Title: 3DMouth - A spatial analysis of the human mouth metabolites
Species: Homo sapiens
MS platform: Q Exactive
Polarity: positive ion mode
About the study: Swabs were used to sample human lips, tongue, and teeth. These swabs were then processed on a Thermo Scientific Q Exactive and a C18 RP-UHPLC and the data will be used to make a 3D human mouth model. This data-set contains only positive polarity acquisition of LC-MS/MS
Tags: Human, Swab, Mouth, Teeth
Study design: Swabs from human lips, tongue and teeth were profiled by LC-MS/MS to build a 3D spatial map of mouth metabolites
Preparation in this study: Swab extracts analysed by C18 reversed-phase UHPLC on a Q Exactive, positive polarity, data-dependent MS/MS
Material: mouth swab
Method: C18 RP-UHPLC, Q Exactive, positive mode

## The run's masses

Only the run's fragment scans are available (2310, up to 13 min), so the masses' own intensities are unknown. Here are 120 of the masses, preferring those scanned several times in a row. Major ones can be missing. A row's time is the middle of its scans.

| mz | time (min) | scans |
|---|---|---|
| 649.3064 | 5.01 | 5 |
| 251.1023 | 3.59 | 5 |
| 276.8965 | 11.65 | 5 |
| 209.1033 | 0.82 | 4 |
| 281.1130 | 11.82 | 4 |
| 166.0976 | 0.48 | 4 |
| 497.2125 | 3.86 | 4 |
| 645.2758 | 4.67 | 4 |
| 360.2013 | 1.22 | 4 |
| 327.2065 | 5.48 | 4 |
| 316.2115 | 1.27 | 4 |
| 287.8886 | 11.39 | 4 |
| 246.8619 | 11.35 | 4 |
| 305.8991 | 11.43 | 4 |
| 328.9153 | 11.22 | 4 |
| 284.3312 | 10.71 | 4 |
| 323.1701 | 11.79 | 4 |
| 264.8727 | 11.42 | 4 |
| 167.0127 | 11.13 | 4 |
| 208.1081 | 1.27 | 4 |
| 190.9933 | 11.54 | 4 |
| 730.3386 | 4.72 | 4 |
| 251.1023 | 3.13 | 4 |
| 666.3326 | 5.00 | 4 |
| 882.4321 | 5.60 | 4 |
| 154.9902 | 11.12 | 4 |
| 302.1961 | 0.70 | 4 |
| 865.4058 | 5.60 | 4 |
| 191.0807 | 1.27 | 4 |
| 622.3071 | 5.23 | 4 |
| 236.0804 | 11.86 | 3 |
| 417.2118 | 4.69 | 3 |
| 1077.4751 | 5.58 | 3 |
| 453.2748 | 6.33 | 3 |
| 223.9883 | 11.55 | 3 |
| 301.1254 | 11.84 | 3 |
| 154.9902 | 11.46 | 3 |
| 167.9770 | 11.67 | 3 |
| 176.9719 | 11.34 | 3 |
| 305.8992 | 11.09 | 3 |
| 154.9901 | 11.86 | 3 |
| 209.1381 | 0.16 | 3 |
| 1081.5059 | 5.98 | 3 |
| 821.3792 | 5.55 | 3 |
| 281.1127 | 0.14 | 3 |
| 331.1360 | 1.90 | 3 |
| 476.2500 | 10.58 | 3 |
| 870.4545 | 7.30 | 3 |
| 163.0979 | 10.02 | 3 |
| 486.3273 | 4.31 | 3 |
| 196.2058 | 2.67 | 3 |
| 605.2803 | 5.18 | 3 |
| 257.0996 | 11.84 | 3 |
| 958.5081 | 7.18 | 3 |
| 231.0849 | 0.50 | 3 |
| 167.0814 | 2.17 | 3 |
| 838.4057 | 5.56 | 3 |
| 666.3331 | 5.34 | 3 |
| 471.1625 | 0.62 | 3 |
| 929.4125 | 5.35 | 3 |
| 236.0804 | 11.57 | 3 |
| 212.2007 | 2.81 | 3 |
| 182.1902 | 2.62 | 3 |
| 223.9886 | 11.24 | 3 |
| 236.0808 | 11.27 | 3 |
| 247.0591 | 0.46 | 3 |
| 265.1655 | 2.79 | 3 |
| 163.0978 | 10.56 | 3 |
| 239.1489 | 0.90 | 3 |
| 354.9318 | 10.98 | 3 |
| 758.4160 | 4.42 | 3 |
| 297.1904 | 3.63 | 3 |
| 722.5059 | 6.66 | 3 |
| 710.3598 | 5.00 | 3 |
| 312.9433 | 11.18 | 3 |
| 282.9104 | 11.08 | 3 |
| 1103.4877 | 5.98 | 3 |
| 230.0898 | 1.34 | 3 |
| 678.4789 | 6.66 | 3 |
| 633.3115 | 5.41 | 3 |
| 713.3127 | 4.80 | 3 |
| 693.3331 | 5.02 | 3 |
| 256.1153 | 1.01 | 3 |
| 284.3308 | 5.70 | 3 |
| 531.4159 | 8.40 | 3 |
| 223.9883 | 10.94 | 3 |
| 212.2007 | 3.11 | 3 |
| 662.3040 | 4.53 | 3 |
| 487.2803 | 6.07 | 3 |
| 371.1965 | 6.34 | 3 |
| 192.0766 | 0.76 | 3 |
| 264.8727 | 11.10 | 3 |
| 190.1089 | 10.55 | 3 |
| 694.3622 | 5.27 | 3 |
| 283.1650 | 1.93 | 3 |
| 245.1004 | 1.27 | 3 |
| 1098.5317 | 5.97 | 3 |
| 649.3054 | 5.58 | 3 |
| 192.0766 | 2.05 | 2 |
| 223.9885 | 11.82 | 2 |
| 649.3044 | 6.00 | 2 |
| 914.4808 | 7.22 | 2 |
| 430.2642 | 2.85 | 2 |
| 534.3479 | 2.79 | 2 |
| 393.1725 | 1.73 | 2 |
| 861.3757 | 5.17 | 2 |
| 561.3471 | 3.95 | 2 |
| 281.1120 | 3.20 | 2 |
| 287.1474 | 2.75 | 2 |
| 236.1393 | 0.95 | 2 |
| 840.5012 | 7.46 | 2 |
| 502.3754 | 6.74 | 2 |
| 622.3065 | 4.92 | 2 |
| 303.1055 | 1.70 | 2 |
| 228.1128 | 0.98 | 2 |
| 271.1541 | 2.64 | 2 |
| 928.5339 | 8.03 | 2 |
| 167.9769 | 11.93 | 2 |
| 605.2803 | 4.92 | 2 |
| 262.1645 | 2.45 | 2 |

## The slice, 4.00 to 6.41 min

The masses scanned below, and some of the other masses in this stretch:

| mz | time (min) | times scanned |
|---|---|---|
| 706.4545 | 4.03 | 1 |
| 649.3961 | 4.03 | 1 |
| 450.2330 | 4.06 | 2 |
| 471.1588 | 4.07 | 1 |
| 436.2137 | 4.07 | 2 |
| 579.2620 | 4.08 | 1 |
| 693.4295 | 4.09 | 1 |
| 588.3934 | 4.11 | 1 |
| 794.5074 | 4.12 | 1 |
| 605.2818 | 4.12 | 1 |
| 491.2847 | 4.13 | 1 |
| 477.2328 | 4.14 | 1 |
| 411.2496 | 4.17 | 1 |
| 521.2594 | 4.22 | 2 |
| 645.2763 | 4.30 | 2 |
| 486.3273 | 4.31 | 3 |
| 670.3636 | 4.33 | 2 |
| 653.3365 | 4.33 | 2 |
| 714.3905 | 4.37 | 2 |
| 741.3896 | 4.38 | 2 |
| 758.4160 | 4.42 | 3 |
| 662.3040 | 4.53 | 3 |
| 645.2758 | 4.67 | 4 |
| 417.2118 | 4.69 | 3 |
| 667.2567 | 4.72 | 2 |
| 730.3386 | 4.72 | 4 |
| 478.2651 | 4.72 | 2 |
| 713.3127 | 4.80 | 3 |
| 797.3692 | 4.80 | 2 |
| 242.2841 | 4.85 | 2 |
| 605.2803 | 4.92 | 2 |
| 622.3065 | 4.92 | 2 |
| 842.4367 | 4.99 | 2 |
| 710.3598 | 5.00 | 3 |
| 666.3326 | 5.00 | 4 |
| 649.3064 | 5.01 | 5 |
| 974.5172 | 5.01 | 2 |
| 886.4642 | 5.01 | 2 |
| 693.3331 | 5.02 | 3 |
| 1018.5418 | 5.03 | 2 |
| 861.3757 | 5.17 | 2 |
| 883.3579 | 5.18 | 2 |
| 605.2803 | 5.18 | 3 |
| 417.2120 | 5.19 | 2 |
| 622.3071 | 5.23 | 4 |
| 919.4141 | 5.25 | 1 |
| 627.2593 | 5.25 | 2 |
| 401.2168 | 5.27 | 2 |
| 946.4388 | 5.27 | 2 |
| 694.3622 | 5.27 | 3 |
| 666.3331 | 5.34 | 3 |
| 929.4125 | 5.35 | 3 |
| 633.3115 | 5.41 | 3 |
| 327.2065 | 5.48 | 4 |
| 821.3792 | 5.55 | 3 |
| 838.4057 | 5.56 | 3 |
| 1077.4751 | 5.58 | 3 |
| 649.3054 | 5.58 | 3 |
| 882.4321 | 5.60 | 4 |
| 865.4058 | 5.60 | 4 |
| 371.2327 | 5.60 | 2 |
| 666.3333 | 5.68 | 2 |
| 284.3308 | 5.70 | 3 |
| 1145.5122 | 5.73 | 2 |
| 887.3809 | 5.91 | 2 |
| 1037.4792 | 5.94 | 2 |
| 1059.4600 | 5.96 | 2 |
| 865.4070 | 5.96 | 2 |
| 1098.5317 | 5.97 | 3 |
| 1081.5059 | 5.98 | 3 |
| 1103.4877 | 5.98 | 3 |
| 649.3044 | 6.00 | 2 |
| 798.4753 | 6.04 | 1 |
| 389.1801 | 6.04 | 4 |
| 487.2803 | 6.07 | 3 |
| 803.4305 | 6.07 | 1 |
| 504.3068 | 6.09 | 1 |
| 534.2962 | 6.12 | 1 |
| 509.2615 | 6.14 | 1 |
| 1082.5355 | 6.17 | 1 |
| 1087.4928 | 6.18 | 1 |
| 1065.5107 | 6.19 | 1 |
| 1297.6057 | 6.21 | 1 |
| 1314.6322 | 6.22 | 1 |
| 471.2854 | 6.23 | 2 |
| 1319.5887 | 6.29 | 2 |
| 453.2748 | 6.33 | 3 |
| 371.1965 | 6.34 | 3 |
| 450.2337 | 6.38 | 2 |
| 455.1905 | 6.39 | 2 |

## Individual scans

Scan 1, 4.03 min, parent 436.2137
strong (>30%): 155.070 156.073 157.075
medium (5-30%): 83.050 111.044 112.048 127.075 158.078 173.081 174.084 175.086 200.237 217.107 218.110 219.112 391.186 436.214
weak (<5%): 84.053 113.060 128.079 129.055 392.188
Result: Likely magnesium adduct ion: MgC16H34N3O9+.

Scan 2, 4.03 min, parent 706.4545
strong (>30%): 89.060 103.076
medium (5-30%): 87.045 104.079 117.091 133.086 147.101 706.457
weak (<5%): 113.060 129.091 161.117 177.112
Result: Tentative composition C32H68NO15+.
Fragment ions:
- 706.457 precursor
- 147.101 C7H15O3+
- 117.091 C6H13O2+
- 103.076 C5H11O2+
- 89.060 C4H9O2+
- 87.045 C4H7O2+

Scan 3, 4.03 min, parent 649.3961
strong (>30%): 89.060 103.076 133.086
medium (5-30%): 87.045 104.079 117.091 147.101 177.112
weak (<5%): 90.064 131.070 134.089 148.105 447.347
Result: Tentatively COCCOCCOCCOCCOCCOCCOCCOCCOCCOCCOCCOCCOCCOCCO (C29H60O15, [M+H]+).
Fragment ions:
- 177.112 C8H17O4+
- 147.101 C7H15O3+
- 117.091 C6H13O2+
- 103.076 C5H11O2+
- 89.060 C4H9O2+
- 87.045 C4H7O2+
Structure candidates for C29H60O15 [M+H]+, most likely first:
- COCCOCCOCCOCCOCCOCCOCCOCCOCCOCCOCCOCCOCCOCCO: 56%
- other: 44%

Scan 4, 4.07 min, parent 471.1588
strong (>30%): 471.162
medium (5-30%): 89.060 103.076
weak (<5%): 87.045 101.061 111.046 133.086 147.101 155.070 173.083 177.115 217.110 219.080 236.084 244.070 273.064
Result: By mass alone: 111.046 C6H7O2+, 101.061 C5H9O2+, 89.060 C4H9O2+, 87.045 C4H7O2+. Tentative formulas, best first: C24H27N2O6S+, score 0.11.

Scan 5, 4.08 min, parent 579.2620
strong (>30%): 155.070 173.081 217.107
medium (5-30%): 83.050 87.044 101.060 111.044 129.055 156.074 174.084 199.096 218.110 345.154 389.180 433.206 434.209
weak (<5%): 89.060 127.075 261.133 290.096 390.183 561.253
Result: Ion C26H43O14+, likely [M+H]+ of C26H42O14; structure open.
Fragment ions:
- 433.206 C20H33O10+
- 389.180 C18H29O9+
- 345.154 C16H25O8+
- 261.133 C12H21O6+
- 217.107 C10H17O5+
- 199.096 C10H15O4+
- 173.081 C8H13O4+
- 129.055 C6H9O3+
- 111.044 C6H7O2+
- 101.060 C5H9O2+
- 87.044 C4H7O2+
- 83.050 C5H7O+
Structure candidates for C26H42O14 [M+H]+, most likely first:
- O=C(O)CCCCC(=O)OCCOCCOC(=O)CCCCC(=O)OCCOCCOC(=O)CCCCC(=O)O (in silico): 18%
- other: 82%

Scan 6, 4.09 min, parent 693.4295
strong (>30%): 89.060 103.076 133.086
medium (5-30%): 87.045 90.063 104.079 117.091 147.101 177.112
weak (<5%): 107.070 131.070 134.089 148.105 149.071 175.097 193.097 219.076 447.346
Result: Tentative composition C31H65O16+.
Fragment ions:
- 177.112 C8H17O4+
- 147.101 C7H15O3+
- 131.070 C6H11O3+
- 117.091 C6H13O2+
- 103.076 C5H11O2+
- 89.060 C4H9O2+
- 87.045 C4H7O2+

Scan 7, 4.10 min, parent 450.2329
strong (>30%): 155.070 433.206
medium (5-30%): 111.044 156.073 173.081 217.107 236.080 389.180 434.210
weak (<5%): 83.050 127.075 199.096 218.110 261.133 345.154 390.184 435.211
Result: Likely 1,4,7,14,17,20-hexaoxacyclohexacosane-8,13,21,26-tetrone, O=C1CCCCC(=O)OCCOCCOC(=O)CCCCC(=O)OCCOCCO1 (C20H32O10, [M+NH4]+).
Fragment ions:
- 433.206 C20H33O10+
- 389.180 C18H29O9+
- 217.107 C10H17O5+
- 173.081 C8H13O4+
- 111.044 C6H7O2+
- 83.050 C5H7O+
Structure candidates for C20H32O10 [M+NH4]+, most likely first:
- 1,4,7,14,17,20-hexaoxacyclohexacosane-8,13,21,26-tetrone, O=C1CCCCC(=O)OCCOCCOC(=O)CCCCC(=O)OCCOCCO1: 74%
- other: 26%

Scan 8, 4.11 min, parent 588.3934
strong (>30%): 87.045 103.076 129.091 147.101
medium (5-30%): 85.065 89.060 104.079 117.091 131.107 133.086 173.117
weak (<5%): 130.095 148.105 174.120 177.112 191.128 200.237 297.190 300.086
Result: Ion C27H58NO12+, likely [M+NH4]+ of C27H54O12; structure open.
Fragment ions:
- 173.117 C9H17O3+
- 147.101 C7H15O3+
- 131.107 C7H15O2+
- 129.091 C7H13O2+
- 117.091 C6H13O2+
- 103.076 C5H11O2+
- 89.060 C4H9O2+
- 87.045 C4H7O2+
- 85.065 C5H9O+

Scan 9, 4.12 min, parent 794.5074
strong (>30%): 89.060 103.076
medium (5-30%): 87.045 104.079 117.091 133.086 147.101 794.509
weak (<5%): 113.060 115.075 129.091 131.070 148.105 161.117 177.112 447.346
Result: Tentative composition C36H76NO17+.
Fragment ions:
- 794.509 precursor
- 177.112 C8H17O4+
- 147.101 C7H15O3+
- 117.091 C6H13O2+
- 113.060 C6H9O2+
- 103.076 C5H11O2+
- 89.060 C4H9O2+
- 87.045 C4H7O2+
Structure candidates for C36H72O17 [M+NH4]+, most likely first:
- C=CCOCCOCCOCCOCCOCCOCCOCCOCCOCCOCCOCCOCCOCCOCCOCCOCCOC: 39%
- C=COCCCOCCOCCOCCOCCOCCOCCOCCOCCOCCOCCOCCOCCOCCOCCOCCOC: 6%
- other: 55%

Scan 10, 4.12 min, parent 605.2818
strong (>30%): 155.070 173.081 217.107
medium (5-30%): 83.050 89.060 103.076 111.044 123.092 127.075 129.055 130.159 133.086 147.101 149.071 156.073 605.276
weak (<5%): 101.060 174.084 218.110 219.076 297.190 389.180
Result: Tentative composition C28H45O14+. A better scan would help confirm this.
Fragment ions:
- 605.276 precursor
- 389.180 C18H29O9+
- 217.107 C10H17O5+
- 173.081 C8H13O4+
- 147.101 C7H15O3+
- 129.055 C6H9O3+
- 127.075 C7H11O2+
- 111.044 C6H7O2+
- 103.076 C5H11O2+
- 89.060 C4H9O2+
- 83.050 C5H7O+

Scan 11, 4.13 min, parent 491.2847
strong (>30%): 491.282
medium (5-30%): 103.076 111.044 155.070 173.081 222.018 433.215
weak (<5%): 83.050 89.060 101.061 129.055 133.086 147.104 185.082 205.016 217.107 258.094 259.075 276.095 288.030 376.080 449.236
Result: Tentatively C=CCOCCOCCOCCOCCOCCOCCOCCOCCOCCOC (C22H44O10, [M+Na]+). This ion alone may not settle the call.
Fragment ions:
- 491.282 precursor
- 449.236 C19H38NaO10+
- 185.082 C9H13O4+
- 173.081 C8H13O4+
- 129.055 C6H9O3+
- 111.044 C6H7O2+
- 103.076 C5H11O2+
- 101.061 C5H9O2+
- 89.060 C4H9O2+
- 83.050 C5H7O+

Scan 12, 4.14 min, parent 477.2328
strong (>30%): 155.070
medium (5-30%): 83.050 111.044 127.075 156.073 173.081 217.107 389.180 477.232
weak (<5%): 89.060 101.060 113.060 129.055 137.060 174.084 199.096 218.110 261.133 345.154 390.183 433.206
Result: Ion C22H37O11+, likely [M+H]+ of C22H36O11; structure open.
Fragment ions:
- 477.232 precursor
- 433.206 C20H33O10+
- 389.180 C18H29O9+
- 261.133 C12H21O6+
- 217.107 C10H17O5+
- 173.081 C8H13O4+
- 127.075 C7H11O2+
- 111.044 C6H7O2+
- 83.050 C5H7O+
Structure candidates for C22H36O11 [M+H]+, most likely first:
- O=C1CCCCC(=O)OCCOCCOC(=O)CCCCC(=O)OCCOCCOCCO1 (in silico): 20%
- other: 80%

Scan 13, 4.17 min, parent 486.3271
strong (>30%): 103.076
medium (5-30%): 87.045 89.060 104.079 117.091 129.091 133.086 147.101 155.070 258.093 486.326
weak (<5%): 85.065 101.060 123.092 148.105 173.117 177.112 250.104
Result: Tentatively C=CCOCCOCCOCCOCCOCCOCCOCCOCCOCCOC (C22H44O10, [M+NH4]+).
Fragment ions:
- 486.326 precursor
- 147.101 C7H15O3+
- 129.091 C7H13O2+
- 117.091 C6H13O2+
- 103.076 C5H11O2+
- 89.060 C4H9O2+
- 87.045 C4H7O2+
- 85.065 C5H9O+
Structure candidates for C22H44O10 [M+NH4]+, most likely first:
- C=CCOCCOCCOCCOCCOCCOCCOCCOCCOCCOC: 59%
- other: 41%

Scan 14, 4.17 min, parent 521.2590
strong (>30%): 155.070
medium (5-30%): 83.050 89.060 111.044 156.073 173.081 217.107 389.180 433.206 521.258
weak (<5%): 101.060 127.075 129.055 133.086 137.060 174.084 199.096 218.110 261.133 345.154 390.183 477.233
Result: Ion C24H41O12+, likely [M+H]+ of C24H40O12; structure open.
Fragment ions:
- 521.258 precursor
- 477.233 C22H37O11+
- 433.206 C20H33O10+
- 389.180 C18H29O9+
- 261.133 C12H21O6+
- 217.107 C10H17O5+
- 173.081 C8H13O4+
- 127.075 C7H11O2+
- 111.044 C6H7O2+
- 89.060 C4H9O2+
- 83.050 C5H7O+

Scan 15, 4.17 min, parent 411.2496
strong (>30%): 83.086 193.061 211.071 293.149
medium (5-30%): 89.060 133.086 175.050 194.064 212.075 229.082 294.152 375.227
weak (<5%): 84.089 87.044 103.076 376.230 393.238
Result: Tentative formulas, best first: C21H35N2O6+, score 0.69. The first would be C21H34N2O6 as [M+H]+. If C21H35N2O6+: assigned ions: 393.238 C21H33N2O5+, 375.227 C21H31N2O4+, 293.149 C15H21N2O4+, 229.082 C9H13N2O5+, 211.071 C9H11N2O4+, 193.061 C9H9N2O3+, 175.050 C9H7N2O2+, 87.044 C4H7O2+, 83.086 C6H11+.

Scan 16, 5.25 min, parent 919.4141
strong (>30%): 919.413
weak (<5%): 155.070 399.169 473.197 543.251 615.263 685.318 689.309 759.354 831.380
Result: Ion C41H68NaO21+, likely [M+Na]+ of C41H68O21; structure open. This ion alone may not settle the call.
Fragment ions:
- 919.413 precursor
- 685.318 C26H53O20+

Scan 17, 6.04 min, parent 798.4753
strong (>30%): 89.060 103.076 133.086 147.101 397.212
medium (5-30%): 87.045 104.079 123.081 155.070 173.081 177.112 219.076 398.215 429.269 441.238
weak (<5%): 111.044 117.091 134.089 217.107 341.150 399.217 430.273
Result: By mass alone: 89.060 C4H9O2+, 87.045 C4H7O2+.

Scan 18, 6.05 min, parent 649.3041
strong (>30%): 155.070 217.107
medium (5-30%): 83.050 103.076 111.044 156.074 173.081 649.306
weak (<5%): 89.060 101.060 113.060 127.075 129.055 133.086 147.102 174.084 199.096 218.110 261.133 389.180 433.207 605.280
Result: Tentative composition C30H49O15+.
Fragment ions:
- 649.306 precursor
- 605.280 C28H45O14+
- 389.180 C18H29O9+
- 217.107 C10H17O5+
- 173.081 C8H13O4+
- 129.055 C6H9O3+
- 127.075 C7H11O2+
- 111.044 C6H7O2+
- 103.076 C5H11O2+
- 83.050 C5H7O+
Structure candidates for C30H48O15 [M+H]+, most likely first:
- O=C1CCCCC(=O)OCCOCCOC(=O)CCCCC(=O)OCCOCCOC(=O)CCCCC(=O)OCCOCCO1 (in silico): 22%
- other: 78%

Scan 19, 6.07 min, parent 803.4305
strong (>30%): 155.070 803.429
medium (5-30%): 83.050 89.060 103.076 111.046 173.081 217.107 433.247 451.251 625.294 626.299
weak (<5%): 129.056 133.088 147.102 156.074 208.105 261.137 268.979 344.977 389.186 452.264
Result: By mass alone: 111.046 C6H7O2+, 89.060 C4H9O2+.

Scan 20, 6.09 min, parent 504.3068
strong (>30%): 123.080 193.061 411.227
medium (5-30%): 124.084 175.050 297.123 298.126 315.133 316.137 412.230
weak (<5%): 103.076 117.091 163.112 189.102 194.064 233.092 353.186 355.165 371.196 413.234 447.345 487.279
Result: Ion C27H42N3O6+, likely [M+NH4]+ of C27H38N2O6; structure open.
Fragment ions:
- 411.227 C24H31N2O4+
- 315.133 C17H19N2O4+
- 233.092 C12H13N2O3+
- 193.061 C9H9N2O3+
- 175.050 C9H7N2O2+
- 123.080 C8H11O+

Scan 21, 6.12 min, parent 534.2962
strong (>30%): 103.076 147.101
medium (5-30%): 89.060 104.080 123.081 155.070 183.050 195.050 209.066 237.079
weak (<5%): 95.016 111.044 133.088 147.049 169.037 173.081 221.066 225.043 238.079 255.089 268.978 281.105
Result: Tentative composition C22H48NO11S+. A better scan would help confirm this.
Fragment ions:
- 237.079 C9H17O5S+
- 225.043 C7H13O6S+
- 221.066 C8H13O7+
- 209.066 C7H13O7+
- 195.050 C6H11O7+
- 183.050 C5H11O7+
- 173.081 C8H13O4+
- 147.101 C7H15O3+
- 147.049 C6H11O2S+
- 123.081 C8H11O+
- 103.076 C5H11O2+
- 89.060 C4H9O2+

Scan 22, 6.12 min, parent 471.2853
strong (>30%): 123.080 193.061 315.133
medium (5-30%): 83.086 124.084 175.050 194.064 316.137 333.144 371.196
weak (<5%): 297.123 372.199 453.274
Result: Tentative composition C27H39N2O5+.
Fragment ions:
- 371.196 C21H27N2O4+
- 333.144 C17H21N2O5+
- 315.133 C17H19N2O4+
- 193.061 C9H9N2O3+
- 175.050 C9H7N2O2+
- 123.080 C8H11O+
- 83.086 C6H11+

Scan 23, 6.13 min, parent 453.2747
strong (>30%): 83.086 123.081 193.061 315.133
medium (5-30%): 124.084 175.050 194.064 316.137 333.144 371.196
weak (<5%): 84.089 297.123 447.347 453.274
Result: Tentative composition C27H37N2O4+.
Fragment ions:
- 453.274 precursor
- 371.196 C21H27N2O4+
- 315.133 C17H19N2O4+
- 193.061 C9H9N2O3+
- 175.050 C9H7N2O2+
- 123.081 C8H11O+
- 83.086 C6H11+

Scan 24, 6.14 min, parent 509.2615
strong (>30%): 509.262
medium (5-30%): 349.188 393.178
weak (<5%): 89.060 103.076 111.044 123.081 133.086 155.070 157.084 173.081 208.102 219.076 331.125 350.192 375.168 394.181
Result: Appears at about the same time as scan 20, and together they fit one molecule, C27H38N2O6, as [M+NH4]+ there and [M+Na]+ here. So this ion is probably C27H38N2NaO6+.
Fragment ions:
- 509.262 precursor
- 393.178 C21H26N2NaO4+
- 375.168 C21H24N2NaO3+
- 349.188 C20H26N2NaO2+
- 331.125 C15H20N2NaO5+
- 157.084 C6H14NaO3+
- 103.076 C5H11O2+

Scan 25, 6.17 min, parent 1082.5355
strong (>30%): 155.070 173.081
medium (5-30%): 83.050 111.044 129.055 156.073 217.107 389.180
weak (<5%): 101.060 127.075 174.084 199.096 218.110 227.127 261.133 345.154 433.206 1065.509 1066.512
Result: Tentative composition C50H84NO24+. This ion alone may not settle the call.
Fragment ions:
- 389.180 C18H29O9+
- 217.107 C10H17O5+
- 173.081 C8H13O4+
- 129.055 C6H9O3+
- 127.075 C7H11O2+
- 111.044 C6H7O2+
- 83.050 C5H7O+

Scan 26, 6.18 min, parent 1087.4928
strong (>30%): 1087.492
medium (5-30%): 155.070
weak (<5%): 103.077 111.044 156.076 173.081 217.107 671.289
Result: Tentative composition C50H80NaO24+. This ion alone may not settle the call.
Fragment ions:
- 1087.492 precursor
- 173.081 C8H13O4+
- 111.044 C6H7O2+
- 103.077 C5H11O2+

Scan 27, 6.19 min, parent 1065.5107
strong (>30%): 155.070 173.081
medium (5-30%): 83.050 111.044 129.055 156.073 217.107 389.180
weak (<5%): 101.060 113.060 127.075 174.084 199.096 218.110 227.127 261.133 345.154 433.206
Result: Tentative composition C50H81O24+.
Fragment ions:
- 433.206 C20H33O10+
- 389.180 C18H29O9+
- 217.107 C10H17O5+
- 173.081 C8H13O4+
- 129.055 C6H9O3+
- 127.075 C7H11O2+
- 111.044 C6H7O2+
- 101.060 C5H9O2+
- 83.050 C5H7O+

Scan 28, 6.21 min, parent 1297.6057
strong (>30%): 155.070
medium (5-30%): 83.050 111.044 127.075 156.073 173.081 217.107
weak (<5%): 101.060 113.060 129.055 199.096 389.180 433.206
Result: Tentative composition C60H97O30+.
Fragment ions:
- 217.107 C10H17O5+
- 173.081 C8H13O4+
- 127.075 C7H11O2+
- 111.044 C6H7O2+
- 83.050 C5H7O+

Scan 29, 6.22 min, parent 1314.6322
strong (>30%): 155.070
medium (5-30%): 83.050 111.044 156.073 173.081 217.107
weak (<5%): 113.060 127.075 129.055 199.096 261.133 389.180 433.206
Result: Ion C60H100NO30+, likely [2M+NH4]+ of C30H48O15; structure open. This ion alone may not settle the call.
Fragment ions:
- 217.107 C10H17O5+
- 173.081 C8H13O4+
- 127.075 C7H11O2+
- 111.044 C6H7O2+
- 83.050 C5H7O+

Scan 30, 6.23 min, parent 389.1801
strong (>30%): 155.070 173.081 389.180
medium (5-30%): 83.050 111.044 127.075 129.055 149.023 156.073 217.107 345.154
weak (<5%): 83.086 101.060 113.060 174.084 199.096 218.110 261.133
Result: Tentatively 1,4,7,14,17-pentaoxacyclotricosane-8,13,18,23-tetrone, O=C1CCCCC(=O)OCCOC(=O)CCCCC(=O)OCCOCCO1 (C18H28O9, [M+H]+).
Fragment ions:
- 389.180 precursor
- 345.154 C16H25O8+
- 217.107 C10H17O5+
- 173.081 C8H13O4+
- 149.023 C8H5O3+
- 129.055 C6H9O3+
- 127.075 C7H11O2+
- 111.044 C6H7O2+
- 83.050 C5H7O+
Structure candidates for C18H28O9 [M+H]+, most likely first:
- 1,4,7,14,17-pentaoxacyclotricosane-8,13,18,23-tetrone, O=C1CCCCC(=O)OCCOC(=O)CCCCC(=O)OCCOCCO1: 65%
- other: 35%

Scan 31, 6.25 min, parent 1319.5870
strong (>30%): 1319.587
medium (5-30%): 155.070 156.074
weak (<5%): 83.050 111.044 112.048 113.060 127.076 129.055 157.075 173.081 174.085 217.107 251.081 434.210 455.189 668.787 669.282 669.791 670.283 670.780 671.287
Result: Elutes with scan 29, and together they fit one molecule, C30H48O15, as [2M+NH4]+ there and [2M+Na]+ here. The ion is then C60H96NaO30+.
Fragment ions:
- 1319.587 precursor
- 173.081 C8H13O4+
- 111.044 C6H7O2+
- 83.050 C5H7O+

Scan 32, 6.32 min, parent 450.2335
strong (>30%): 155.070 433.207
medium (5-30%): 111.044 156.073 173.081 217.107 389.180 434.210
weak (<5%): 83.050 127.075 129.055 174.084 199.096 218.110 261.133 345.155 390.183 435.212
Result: Likely 1,4,7,14,17,20-hexaoxacyclohexacosane-8,13,21,26-tetrone, O=C1CCCCC(=O)OCCOCCOC(=O)CCCCC(=O)OCCOCCO1 (C20H32O10, [M+NH4]+). Likely class: Carboxylic acids and derivatives.
Fragment ions:
- 433.207 C20H33O10+
- 389.180 C18H29O9+
- 217.107 C10H17O5+
- 173.081 C8H13O4+
- 111.044 C6H7O2+
- 83.050 C5H7O+
Structure candidates for C20H32O10 [M+NH4]+, most likely first:
- 1,4,7,14,17,20-hexaoxacyclohexacosane-8,13,21,26-tetrone, O=C1CCCCC(=O)OCCOCCOC(=O)CCCCC(=O)OCCOCCO1: 74%
- other: 26%

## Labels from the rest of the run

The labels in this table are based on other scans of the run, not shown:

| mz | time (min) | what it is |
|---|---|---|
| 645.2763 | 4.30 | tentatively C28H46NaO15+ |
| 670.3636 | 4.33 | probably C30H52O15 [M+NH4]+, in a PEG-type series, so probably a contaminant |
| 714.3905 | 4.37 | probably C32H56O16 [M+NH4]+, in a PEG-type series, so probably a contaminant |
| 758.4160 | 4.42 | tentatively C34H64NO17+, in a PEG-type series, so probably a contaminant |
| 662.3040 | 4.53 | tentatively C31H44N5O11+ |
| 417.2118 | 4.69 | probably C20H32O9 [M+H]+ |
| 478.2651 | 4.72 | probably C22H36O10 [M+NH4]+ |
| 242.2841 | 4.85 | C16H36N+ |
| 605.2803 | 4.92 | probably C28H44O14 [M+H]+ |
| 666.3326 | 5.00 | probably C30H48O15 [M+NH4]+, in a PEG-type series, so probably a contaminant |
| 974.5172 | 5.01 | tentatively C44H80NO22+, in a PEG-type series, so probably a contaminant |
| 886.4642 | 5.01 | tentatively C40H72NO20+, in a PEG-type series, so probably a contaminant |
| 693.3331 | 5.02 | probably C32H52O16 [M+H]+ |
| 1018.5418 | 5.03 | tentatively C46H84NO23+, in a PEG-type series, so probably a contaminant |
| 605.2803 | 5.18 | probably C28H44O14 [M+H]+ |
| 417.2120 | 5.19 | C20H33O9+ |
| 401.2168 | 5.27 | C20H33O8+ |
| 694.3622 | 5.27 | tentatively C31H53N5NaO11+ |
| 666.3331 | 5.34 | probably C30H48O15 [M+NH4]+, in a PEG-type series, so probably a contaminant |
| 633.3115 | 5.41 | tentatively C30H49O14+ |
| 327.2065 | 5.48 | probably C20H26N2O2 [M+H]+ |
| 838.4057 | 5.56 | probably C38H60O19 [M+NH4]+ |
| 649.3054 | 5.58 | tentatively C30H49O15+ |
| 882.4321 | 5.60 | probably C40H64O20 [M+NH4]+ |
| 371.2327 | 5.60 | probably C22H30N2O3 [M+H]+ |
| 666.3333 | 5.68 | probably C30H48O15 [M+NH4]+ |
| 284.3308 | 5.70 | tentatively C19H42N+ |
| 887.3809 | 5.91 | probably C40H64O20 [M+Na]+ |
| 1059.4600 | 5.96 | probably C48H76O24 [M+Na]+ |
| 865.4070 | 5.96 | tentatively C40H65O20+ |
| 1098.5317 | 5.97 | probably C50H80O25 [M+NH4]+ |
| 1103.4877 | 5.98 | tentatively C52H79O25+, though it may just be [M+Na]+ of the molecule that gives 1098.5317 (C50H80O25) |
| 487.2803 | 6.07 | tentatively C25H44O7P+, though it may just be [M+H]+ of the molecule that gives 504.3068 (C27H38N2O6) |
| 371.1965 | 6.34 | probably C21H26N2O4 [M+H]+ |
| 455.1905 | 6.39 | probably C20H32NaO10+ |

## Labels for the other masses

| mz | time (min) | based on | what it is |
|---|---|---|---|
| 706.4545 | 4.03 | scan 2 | tentatively C32H68NO15+, in a PEG-type series, so probably a contaminant |
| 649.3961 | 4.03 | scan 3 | tentatively COCCOCCOCCOCCOCCOCCOCCOCCOCCOCCOCCOCCOCCOCCO, C29H60O15 [M+H]+, usually a lab contaminant |
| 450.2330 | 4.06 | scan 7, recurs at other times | likely 1,4,7,14,17,20-hexaoxacyclohexacosane-8,13,21,26-tetrone, C20H32O10 [M+NH4]+, usually a lab contaminant (perhaps background, or a peak's tail) |
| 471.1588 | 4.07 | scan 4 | unknown |
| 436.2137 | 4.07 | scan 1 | probably a magnesium adduct ion |
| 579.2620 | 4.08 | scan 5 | probably C26H42O14 [M+H]+ |
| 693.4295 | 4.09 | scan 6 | tentatively C31H65O16+ |
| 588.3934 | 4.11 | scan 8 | probably C27H54O12 [M+NH4]+, in a PEG-type series, so probably a contaminant |
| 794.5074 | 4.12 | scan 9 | tentatively C36H76NO17+, in a PEG-type series, so probably a contaminant |
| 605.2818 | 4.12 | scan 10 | tentatively C28H45O14+ |
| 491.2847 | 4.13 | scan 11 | tentatively C=CCOCCOCCOCCOCCOCCOCCOCCOCCOCCOC, C22H44O10 [M+Na]+, usually a lab contaminant |
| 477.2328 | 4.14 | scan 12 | probably C22H36O11 [M+H]+, in a PEG-type series, so probably a contaminant |
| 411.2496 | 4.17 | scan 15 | unknown |
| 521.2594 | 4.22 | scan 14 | probably C24H40O12 [M+H]+, in a PEG-type series, so probably a contaminant |
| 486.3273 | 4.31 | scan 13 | tentatively C=CCOCCOCCOCCOCCOCCOCCOCCOCCOCCOC, C22H44O10 [M+NH4]+, usually a lab contaminant |
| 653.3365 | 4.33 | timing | probably [M+H]+ of the molecule that gives 670.3636 (C30H52O15), in a PEG-type series, so probably a contaminant |
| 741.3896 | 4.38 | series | likely an ethoxylated polymer, in a series 44.026 Da apart in neutral mass |
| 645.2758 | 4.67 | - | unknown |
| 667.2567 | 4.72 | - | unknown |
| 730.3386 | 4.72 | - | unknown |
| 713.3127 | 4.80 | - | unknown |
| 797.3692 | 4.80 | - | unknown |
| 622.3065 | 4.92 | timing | probably [M+NH4]+ of the molecule that gives 605.2803 (C28H44O14) |
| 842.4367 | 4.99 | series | likely an ethoxylated polymer, in a series 44.026 Da apart in neutral mass |
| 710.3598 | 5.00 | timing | probably [M+NH4]+ of the molecule that gives 693.3331 (C32H52O16) |
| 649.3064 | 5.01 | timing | probably [M+H]+ of the molecule that gives 666.3326 (C30H48O15), in a PEG-type series, so probably a contaminant |
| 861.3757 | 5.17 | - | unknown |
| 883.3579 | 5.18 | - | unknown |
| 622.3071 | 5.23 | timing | probably [M+NH4]+ of the molecule that gives 605.2803 (C28H44O14) |
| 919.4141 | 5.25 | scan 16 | probably C41H68O21 [M+Na]+ |
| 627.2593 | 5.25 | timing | probably [M+Na]+ of the molecule that gives 605.2803 (C28H44O14) |
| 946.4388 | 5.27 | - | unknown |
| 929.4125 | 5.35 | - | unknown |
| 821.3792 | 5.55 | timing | probably [M+H]+ of the molecule that gives 838.4057 (C38H60O19) |
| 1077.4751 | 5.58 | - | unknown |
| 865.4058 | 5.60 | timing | probably [M+H]+ of the molecule that gives 882.4321 (C40H64O20) |
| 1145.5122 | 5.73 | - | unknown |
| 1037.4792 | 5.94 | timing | probably [M+H]+ of the molecule that gives 1059.4600 (C48H76O24) |
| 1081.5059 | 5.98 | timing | probably [M+H]+ of the molecule that gives 1098.5317 (C50H80O25) |
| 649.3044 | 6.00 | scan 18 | tentatively C30H49O15+ |
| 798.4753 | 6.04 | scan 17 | unknown |
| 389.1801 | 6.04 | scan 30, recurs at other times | tentatively 1,4,7,14,17-pentaoxacyclotricosane-8,13,18,23-tetrone, C18H28O9 [M+H]+, usually a lab contaminant (perhaps background, or a peak's tail) |
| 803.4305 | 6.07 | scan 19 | unknown |
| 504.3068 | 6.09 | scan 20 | probably C27H38N2O6 [M+NH4]+ |
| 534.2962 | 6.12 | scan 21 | tentatively C22H48NO11S+ |
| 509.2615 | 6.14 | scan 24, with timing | probably [M+Na]+ of the molecule that gives 504.3068 (C27H38N2O6) |
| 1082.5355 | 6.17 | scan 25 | tentatively C50H84NO24+ |
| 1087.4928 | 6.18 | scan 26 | tentatively C50H80NaO24+ |
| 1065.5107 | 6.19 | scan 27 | tentatively C50H81O24+ |
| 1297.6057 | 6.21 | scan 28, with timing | probably [2M+H]+ of the molecule that gives 1314.6322 (C30H48O15) |
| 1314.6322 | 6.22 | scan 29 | probably C30H48O15 [2M+NH4]+ |
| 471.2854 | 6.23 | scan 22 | tentatively C27H39N2O5+ |
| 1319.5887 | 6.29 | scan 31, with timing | probably [2M+Na]+ of the molecule that gives 1314.6322 (C30H48O15) |
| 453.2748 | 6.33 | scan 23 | tentatively C27H37N2O4+ |
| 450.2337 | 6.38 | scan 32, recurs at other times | likely 1,4,7,14,17,20-hexaoxacyclohexacosane-8,13,21,26-tetrone, C20H32O10 [M+NH4]+, usually a lab contaminant (perhaps background, or a peak's tail) |

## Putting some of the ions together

- At 4.33 min, 2 masses probably come from one molecule, C30H52O15, in a PEG-type series, so probably a contaminant: 670.3636 [M+NH4]+ and 653.3365 [M+H]+.
- At 4.92 min, 2 masses probably come from one molecule, C28H44O14: 605.2803 [M+H]+ and 622.3065 [M+NH4]+.
- At 5.00 min, 2 masses probably come from one molecule, C30H48O15, in a PEG-type series, so probably a contaminant: 666.3326 [M+NH4]+ and 649.3064 [M+H]+.
- At 5.02 min, 2 masses probably come from one molecule, C32H52O16: 693.3331 [M+H]+ and 710.3598 [M+NH4]+.
- At 5.18 min, 3 masses probably come from one molecule, C28H44O14: 605.2803 [M+H]+, 627.2593 [M+Na]+ and 622.3071 [M+NH4]+.
- At 5.56 min, 2 masses probably come from one molecule, C38H60O19: 838.4057 [M+NH4]+ and 821.3792 [M+H]+.
- At 5.60 min, 2 masses probably come from one molecule, C40H64O20: 882.4321 [M+NH4]+ and 865.4058 [M+H]+.
- At 5.96 min, 2 masses probably come from one molecule, C48H76O24: 1059.4600 [M+Na]+ and 1037.4792 [M+H]+.
- At 5.97 min, 2 masses probably come from one molecule, C50H80O25: 1098.5317 [M+NH4]+ and 1081.5059 [M+H]+.
- At 6.09 min, 2 masses probably come from one molecule, C27H38N2O6: 504.3068 [M+NH4]+ and 509.2615 [M+Na]+.
- At 6.22 min, 3 masses probably come from one molecule, C30H48O15: 1314.6322 [2M+NH4]+, 1297.6057 [2M+H]+ and 1319.5887 [2M+Na]+.